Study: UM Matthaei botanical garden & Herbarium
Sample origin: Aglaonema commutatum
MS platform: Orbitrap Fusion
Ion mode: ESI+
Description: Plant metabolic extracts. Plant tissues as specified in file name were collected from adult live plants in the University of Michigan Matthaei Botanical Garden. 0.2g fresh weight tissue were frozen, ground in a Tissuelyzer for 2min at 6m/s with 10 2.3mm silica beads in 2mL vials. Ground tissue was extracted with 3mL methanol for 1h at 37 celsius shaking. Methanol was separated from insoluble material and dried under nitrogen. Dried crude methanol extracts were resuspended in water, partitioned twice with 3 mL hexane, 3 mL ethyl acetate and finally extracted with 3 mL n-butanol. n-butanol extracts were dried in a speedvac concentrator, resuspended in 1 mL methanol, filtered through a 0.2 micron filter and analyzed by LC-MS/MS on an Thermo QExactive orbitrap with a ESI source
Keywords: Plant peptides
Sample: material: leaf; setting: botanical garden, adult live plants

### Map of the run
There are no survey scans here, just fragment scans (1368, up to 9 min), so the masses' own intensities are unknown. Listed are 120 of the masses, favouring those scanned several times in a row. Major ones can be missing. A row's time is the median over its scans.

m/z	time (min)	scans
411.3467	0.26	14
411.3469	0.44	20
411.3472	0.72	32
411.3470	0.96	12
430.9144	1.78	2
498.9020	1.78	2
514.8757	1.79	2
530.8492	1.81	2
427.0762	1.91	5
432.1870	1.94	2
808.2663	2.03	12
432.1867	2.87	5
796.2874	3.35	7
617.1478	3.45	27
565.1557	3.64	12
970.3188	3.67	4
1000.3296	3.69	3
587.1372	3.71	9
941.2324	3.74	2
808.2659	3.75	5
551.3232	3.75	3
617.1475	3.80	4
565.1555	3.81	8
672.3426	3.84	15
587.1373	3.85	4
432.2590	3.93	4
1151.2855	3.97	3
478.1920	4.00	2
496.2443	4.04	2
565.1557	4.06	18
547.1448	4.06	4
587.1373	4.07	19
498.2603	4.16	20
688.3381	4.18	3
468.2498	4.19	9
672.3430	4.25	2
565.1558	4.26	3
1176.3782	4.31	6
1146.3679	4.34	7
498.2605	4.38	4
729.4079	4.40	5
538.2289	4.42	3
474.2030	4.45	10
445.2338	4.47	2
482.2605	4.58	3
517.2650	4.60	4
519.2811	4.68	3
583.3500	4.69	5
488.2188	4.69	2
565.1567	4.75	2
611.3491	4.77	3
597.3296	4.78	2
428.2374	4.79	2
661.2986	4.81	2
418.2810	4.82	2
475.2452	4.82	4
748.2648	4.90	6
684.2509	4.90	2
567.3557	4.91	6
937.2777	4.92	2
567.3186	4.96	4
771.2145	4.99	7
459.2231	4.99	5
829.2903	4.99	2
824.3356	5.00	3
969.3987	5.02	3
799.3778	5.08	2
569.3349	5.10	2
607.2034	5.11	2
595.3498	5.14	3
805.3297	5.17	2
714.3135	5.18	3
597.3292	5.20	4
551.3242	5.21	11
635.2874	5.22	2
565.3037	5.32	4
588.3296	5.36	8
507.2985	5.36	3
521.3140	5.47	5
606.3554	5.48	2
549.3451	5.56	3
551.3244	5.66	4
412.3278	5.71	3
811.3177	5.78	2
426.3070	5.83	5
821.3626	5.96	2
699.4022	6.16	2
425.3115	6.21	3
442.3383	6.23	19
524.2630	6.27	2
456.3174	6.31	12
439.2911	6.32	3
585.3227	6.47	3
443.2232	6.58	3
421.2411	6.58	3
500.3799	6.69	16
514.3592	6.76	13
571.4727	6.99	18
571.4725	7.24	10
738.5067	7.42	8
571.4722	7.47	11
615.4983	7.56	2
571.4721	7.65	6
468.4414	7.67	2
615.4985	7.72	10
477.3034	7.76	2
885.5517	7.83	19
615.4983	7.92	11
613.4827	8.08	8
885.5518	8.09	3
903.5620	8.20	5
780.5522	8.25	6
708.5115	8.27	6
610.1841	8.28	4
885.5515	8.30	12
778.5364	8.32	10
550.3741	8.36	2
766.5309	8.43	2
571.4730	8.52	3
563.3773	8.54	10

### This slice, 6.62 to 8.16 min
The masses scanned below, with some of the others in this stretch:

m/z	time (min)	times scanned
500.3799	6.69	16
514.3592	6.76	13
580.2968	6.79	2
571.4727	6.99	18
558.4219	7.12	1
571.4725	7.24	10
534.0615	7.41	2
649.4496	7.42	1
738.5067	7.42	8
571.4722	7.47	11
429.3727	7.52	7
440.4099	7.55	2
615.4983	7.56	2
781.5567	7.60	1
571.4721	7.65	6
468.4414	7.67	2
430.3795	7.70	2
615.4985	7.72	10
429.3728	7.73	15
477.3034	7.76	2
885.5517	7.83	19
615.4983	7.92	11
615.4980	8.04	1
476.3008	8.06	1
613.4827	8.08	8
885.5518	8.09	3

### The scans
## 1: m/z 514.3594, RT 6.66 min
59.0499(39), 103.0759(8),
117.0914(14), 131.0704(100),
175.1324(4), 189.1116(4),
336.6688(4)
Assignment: Likely formula C24H48O10 ([M+NH4]+, ion C24H52NO10+).
Chance of each structure for C24H48O10 [M+NH4]+:
- 0.16 CC(O)COC(C)COC(C)COC(C)COC(C)COC(C)COC(C)COC(C)C(=O)O (in silico)
- 0.08 CC(O)COC(C)COC(C)COC(C)C(=O)OC(C)COC(C)COC(C)COC(C)CO
- 0.04 CC(O)COC(C)COC(C)COC(C)COC(C)COC(C)COC(C)COCCC(=O)O
- 0.72 not listed
Annotated peaks:
- 59.0499: C3H7O+
- 103.0759: C5H11O2+
- 117.0914: C6H13O2+
- 131.0704: C6H11O3+
- 189.1116: C9H17O4+

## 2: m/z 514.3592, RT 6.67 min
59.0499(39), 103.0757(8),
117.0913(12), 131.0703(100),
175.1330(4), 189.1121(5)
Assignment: Likely formula C24H48O10 ([M+NH4]+, ion C24H52NO10+).
Chance of each structure for C24H48O10 [M+NH4]+:
- 0.16 CC(O)COC(C)COC(C)COC(C)COC(C)COC(C)COC(C)COC(C)C(=O)O (in silico)
- 0.08 CC(O)COC(C)COC(C)COC(C)C(=O)OC(C)COC(C)COC(C)COC(C)CO
- 0.04 CC(O)COC(C)COC(C)COC(C)COC(C)COC(C)COC(C)COCCC(=O)O
- 0.72 not listed
Annotated peaks:
- 59.0499: C3H7O+
- 103.0757: C5H11O2+
- 117.0913: C6H13O2+
- 131.0703: C6H11O3+
- 189.1121: C9H17O4+

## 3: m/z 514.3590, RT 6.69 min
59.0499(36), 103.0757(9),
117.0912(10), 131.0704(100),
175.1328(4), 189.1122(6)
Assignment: Likely formula C24H48O10 ([M+NH4]+, ion C24H52NO10+).
Chance of each structure for C24H48O10 [M+NH4]+:
- 0.16 CC(O)COC(C)COC(C)COC(C)COC(C)COC(C)COC(C)COC(C)C(=O)O (in silico)
- 0.08 CC(O)COC(C)COC(C)COC(C)C(=O)OC(C)COC(C)COC(C)COC(C)CO
- 0.04 CC(O)COC(C)COC(C)COC(C)COC(C)COC(C)COC(C)COCCC(=O)O
- 0.72 not listed
Annotated peaks:
- 59.0499: C3H7O+
- 103.0757: C5H11O2+
- 117.0912: C6H13O2+
- 131.0704: C6H11O3+
- 189.1122: C9H17O4+

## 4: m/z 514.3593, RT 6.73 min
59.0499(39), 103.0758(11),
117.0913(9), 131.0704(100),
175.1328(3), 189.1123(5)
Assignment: Likely formula C24H48O10 ([M+NH4]+, ion C24H52NO10+).
Chance of each structure for C24H48O10 [M+NH4]+:
- 0.16 CC(O)COC(C)COC(C)COC(C)COC(C)COC(C)COC(C)COC(C)C(=O)O (in silico)
- 0.08 CC(O)COC(C)COC(C)COC(C)C(=O)OC(C)COC(C)COC(C)COC(C)CO
- 0.04 CC(O)COC(C)COC(C)COC(C)COC(C)COC(C)COC(C)COCCC(=O)O
- 0.72 not listed
Annotated peaks:
- 59.0499: C3H7O+
- 103.0758: C5H11O2+
- 117.0913: C6H13O2+
- 131.0704: C6H11O3+
- 189.1123: C9H17O4+

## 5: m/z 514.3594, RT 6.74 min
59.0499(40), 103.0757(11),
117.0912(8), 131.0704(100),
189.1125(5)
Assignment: Likely formula C24H48O10 ([M+NH4]+, ion C24H52NO10+).
Chance of each structure for C24H48O10 [M+NH4]+:
- 0.16 CC(O)COC(C)COC(C)COC(C)COC(C)COC(C)COC(C)COC(C)C(=O)O (in silico)
- 0.08 CC(O)COC(C)COC(C)COC(C)C(=O)OC(C)COC(C)COC(C)COC(C)CO
- 0.04 CC(O)COC(C)COC(C)COC(C)COC(C)COC(C)COC(C)COCCC(=O)O
- 0.72 not listed
Annotated peaks:
- 59.0499: C3H7O+
- 103.0757: C5H11O2+
- 117.0912: C6H13O2+
- 131.0704: C6H11O3+
- 189.1125: C9H17O4+

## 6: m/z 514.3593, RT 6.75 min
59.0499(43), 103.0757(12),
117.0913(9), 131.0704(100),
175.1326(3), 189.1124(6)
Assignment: Likely formula C24H48O10 ([M+NH4]+, ion C24H52NO10+).
Chance of each structure for C24H48O10 [M+NH4]+:
- 0.16 CC(O)COC(C)COC(C)COC(C)COC(C)COC(C)COC(C)COC(C)C(=O)O (in silico)
- 0.08 CC(O)COC(C)COC(C)COC(C)C(=O)OC(C)COC(C)COC(C)COC(C)CO
- 0.04 CC(O)COC(C)COC(C)COC(C)COC(C)COC(C)COC(C)COCCC(=O)O
- 0.72 not listed
Annotated peaks:
- 59.0499: C3H7O+
- 103.0757: C5H11O2+
- 117.0913: C6H13O2+
- 131.0704: C6H11O3+
- 189.1124: C9H17O4+

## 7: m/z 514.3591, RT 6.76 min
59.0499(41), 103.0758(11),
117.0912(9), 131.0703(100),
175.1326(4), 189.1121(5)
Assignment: Likely formula C24H48O10 ([M+NH4]+, ion C24H52NO10+).
Chance of each structure for C24H48O10 [M+NH4]+:
- 0.16 CC(O)COC(C)COC(C)COC(C)COC(C)COC(C)COC(C)COC(C)C(=O)O (in silico)
- 0.08 CC(O)COC(C)COC(C)COC(C)C(=O)OC(C)COC(C)COC(C)COC(C)CO
- 0.04 CC(O)COC(C)COC(C)COC(C)COC(C)COC(C)COC(C)COCCC(=O)O
- 0.72 not listed
Annotated peaks:
- 59.0499: C3H7O+
- 103.0758: C5H11O2+
- 117.0912: C6H13O2+
- 131.0703: C6H11O3+
- 175.1326: C9H19O3+
- 189.1121: C9H17O4+

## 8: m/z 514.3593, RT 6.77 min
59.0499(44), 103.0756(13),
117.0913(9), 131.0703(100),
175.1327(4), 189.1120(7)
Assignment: Likely formula C24H48O10 ([M+NH4]+, ion C24H52NO10+).
Chance of each structure for C24H48O10 [M+NH4]+:
- 0.16 CC(O)COC(C)COC(C)COC(C)COC(C)COC(C)COC(C)COC(C)C(=O)O (in silico)
- 0.08 CC(O)COC(C)COC(C)COC(C)C(=O)OC(C)COC(C)COC(C)COC(C)CO
- 0.04 CC(O)COC(C)COC(C)COC(C)COC(C)COC(C)COC(C)COCCC(=O)O
- 0.72 not listed
Annotated peaks:
- 59.0499: C3H7O+
- 103.0756: C5H11O2+
- 117.0913: C6H13O2+
- 131.0703: C6H11O3+
- 189.1120: C9H17O4+

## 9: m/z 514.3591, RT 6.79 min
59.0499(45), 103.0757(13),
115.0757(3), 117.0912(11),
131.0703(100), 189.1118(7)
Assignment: Likely formula C24H48O10 ([M+NH4]+, ion C24H52NO10+).
Chance of each structure for C24H48O10 [M+NH4]+:
- 0.16 CC(O)COC(C)COC(C)COC(C)COC(C)COC(C)COC(C)COC(C)C(=O)O (in silico)
- 0.08 CC(O)COC(C)COC(C)COC(C)C(=O)OC(C)COC(C)COC(C)COC(C)CO
- 0.04 CC(O)COC(C)COC(C)COC(C)COC(C)COC(C)COC(C)COCCC(=O)O
- 0.72 not listed
Annotated peaks:
- 59.0499: C3H7O+
- 103.0757: C5H11O2+
- 117.0912: C6H13O2+
- 131.0703: C6H11O3+
- 189.1118: C9H17O4+

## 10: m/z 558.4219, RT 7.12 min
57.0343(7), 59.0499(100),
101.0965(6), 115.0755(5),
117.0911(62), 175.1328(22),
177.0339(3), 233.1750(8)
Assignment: PPG (9), CC(O)COC(C)COC(C)COC(C)COC(C)COC(C)COC(C)COC(C)COC(C)CO; C27H56O10, [M+NH4]+. No standard was run.
Chance of each structure for C27H56O10 [M+NH4]+:
- 0.97 PPG (9), CC(O)COC(C)COC(C)COC(C)COC(C)COC(C)COC(C)COC(C)COC(C)CO
- 0.03 not listed
Annotated peaks:
- 57.0343: C3H5O+
- 59.0499: C3H7O+
- 101.0965: C6H13O+
- 115.0755: C6H11O2+
- 117.0911: C6H13O2+
- 175.1328: C9H19O3+
- 233.1750: C12H25O4+

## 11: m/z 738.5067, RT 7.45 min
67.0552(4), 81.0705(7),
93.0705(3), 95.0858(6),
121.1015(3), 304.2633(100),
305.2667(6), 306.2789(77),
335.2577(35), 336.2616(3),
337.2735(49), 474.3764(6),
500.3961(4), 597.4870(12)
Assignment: Likely formula C41H72NO8P ([M+H]+, ion C41H73NO8P+). Class: Glycerophospholipids.
Annotated peaks:
- 67.0552: C5H7+
- 81.0705: C6H9+
- 95.0858: C7H11+
- 304.2633: C20H34NO+
- 306.2789: C20H36NO+
- 335.2577: C21H35O3+
- 337.2735: C21H37O3+
- 597.4870: C39H65O4+

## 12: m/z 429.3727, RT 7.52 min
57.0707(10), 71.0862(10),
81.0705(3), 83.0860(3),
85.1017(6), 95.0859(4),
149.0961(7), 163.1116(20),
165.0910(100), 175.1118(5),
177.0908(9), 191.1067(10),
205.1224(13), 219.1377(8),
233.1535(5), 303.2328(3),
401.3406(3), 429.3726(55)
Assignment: Ion formula C29H49O2+; adduct and structure open.
Annotated peaks:
- 57.0707: C4H9+
- 71.0862: C5H11+
- 85.1017: C6H13+
- 149.0961: C10H13O+
- 163.1116: C11H15O+
- 165.0910: C10H13O2+
- 175.1118: C12H15O+
- 177.0908: C11H13O2+
- 191.1067: C12H15O2+
- 205.1224: C13H17O2+
- 219.1377: C14H19O2+
- 233.1535: C15H21O2+
- 429.3726: C29H49O2+ (precursor)

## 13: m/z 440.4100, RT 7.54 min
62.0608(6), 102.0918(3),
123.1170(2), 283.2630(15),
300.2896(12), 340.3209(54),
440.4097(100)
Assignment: Likely formula C27H53NO3 ([M+H]+, ion C27H54NO3+).
Chance of each structure for C27H53NO3 [M+H]+:
- 0.20 CCCCCCCCCCCCCCCC(=O)OCCN1C(C)(C)CC(O)CC1(C)C (in silico)
- 0.80 not listed
Annotated peaks:
- 62.0608: C2H8NO+
- 102.0918: C5H12NO+
- 283.2630: C18H35O2+
- 300.2896: C18H38NO2+
- 340.3209: C21H42NO2+
- 440.4097: C27H54NO3+ (precursor)

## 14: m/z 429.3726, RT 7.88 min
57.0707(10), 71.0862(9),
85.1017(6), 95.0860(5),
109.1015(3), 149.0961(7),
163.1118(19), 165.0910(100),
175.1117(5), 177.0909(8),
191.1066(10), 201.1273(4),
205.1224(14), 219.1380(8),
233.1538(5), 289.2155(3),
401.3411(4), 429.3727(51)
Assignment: Ion formula C29H49O2+; adduct and structure open.
Annotated peaks:
- 57.0707: C4H9+
- 71.0862: C5H11+
- 85.1017: C6H13+
- 95.0860: C7H11+
- 149.0961: C10H13O+
- 163.1118: C11H15O+
- 165.0910: C10H13O2+
- 175.1117: C12H15O+
- 177.0909: C11H13O2+
- 191.1066: C12H15O2+
- 205.1224: C13H17O2+
- 219.1380: C14H19O2+
- 233.1538: C15H21O2+
- 429.3727: C29H49O2+ (precursor)

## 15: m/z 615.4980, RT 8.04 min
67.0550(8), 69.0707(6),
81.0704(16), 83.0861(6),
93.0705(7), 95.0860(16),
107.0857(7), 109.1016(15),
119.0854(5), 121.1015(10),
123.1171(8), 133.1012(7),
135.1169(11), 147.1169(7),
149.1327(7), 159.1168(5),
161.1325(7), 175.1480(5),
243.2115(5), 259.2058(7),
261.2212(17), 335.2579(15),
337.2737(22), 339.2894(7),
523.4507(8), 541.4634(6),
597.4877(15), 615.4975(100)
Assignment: Ion formula C39H67O5+; adduct and structure open. Class: Glycerolipids.
Annotated peaks:
- 67.0550: C5H7+
- 69.0707: C5H9+
- 81.0704: C6H9+
- 83.0861: C6H11+
- 93.0705: C7H9+
- 95.0860: C7H11+
- 107.0857: C8H11+
- 109.1016: C8H13+
- 119.0854: C9H11+
- 121.1015: C9H13+
- 123.1171: C9H15+
- 133.1012: C10H13+
- 135.1169: C10H15+
- 147.1169: C11H15+
- 149.1327: C11H17+
- 159.1168: C12H15+
- 161.1325: C12H17+
- 175.1480: C13H19+
- 243.2115: C18H27+
- 259.2058: C18H27O+
- 261.2212: C18H29O+
- 335.2579: C21H35O3+
- 337.2737: C21H37O3+
- 339.2894: C21H39O3+
- 523.4507: C36H59O2+ (loss of C3H8O3)
- 541.4634: C36H61O3+ (loss of C3H6O2)
- 597.4877: C39H65O4+ (loss of H2O)
- 615.4975: C39H67O5+ (precursor)

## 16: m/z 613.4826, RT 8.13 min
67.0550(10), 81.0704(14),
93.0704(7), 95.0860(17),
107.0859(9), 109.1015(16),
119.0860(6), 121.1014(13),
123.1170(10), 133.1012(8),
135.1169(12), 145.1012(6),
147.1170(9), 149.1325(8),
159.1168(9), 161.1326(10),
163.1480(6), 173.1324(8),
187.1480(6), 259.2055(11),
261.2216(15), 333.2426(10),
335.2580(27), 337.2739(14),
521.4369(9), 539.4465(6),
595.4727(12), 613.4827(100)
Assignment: Likely formula C39H64O5 ([M+H]+, ion C39H65O5+).
Annotated peaks:
- 67.0550: C5H7+
- 81.0704: C6H9+
- 93.0704: C7H9+
- 95.0860: C7H11+
- 107.0859: C8H11+
- 109.1015: C8H13+
- 119.0860: C9H11+
- 121.1014: C9H13+
- 123.1170: C9H15+
- 133.1012: C10H13+
- 135.1169: C10H15+
- 145.1012: C11H13+
- 147.1170: C11H15+
- 149.1325: C11H17+
- 159.1168: C12H15+
- 161.1326: C12H17+
- 163.1480: C12H19+
- 173.1324: C13H17+
- 187.1480: C14H19+
- 259.2055: C18H27O+
- 261.2216: C18H29O+
- 333.2426: C21H33O3+
- 335.2580: C21H35O3+
- 337.2739: C21H37O3+
- 521.4369: C36H57O2+ (loss of C3H8O3)
- 539.4465: C36H59O3+ (loss of C3H6O2)
- 595.4727: C39H63O4+ (loss of H2O)
- 613.4827: C39H65O5+ (precursor)

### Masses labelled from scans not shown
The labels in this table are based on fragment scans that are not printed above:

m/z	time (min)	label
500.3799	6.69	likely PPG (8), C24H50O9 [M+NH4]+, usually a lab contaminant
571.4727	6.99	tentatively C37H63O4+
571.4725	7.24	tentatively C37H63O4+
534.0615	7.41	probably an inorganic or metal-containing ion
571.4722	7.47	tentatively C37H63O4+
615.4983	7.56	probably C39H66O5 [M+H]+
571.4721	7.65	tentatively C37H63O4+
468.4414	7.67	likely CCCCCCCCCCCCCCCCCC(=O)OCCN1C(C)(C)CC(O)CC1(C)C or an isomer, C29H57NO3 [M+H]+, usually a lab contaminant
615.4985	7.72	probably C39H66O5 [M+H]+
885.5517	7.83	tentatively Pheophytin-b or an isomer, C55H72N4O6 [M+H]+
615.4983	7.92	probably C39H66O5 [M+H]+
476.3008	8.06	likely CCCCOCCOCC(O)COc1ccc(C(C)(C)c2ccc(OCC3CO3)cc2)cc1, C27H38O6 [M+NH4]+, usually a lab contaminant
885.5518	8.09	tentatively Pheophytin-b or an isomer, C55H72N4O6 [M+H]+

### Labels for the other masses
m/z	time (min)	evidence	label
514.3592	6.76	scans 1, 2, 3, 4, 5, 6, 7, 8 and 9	probably C24H48O10 [M+NH4]+
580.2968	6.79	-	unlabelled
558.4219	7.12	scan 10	PPG (9), C27H56O10 [M+NH4]+, usually a lab contaminant
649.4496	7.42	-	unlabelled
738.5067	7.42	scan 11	probably C41H72NO8P [M+H]+
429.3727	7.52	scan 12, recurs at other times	C29H49O2+ (perhaps background, or a peak's tail)
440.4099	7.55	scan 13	probably C27H53NO3 [M+H]+
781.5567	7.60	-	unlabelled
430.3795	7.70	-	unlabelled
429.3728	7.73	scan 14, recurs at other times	C29H49O2+ (perhaps background, or a peak's tail)
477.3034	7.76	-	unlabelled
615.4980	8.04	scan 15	C39H67O5+
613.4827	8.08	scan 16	probably C39H64O5 [M+H]+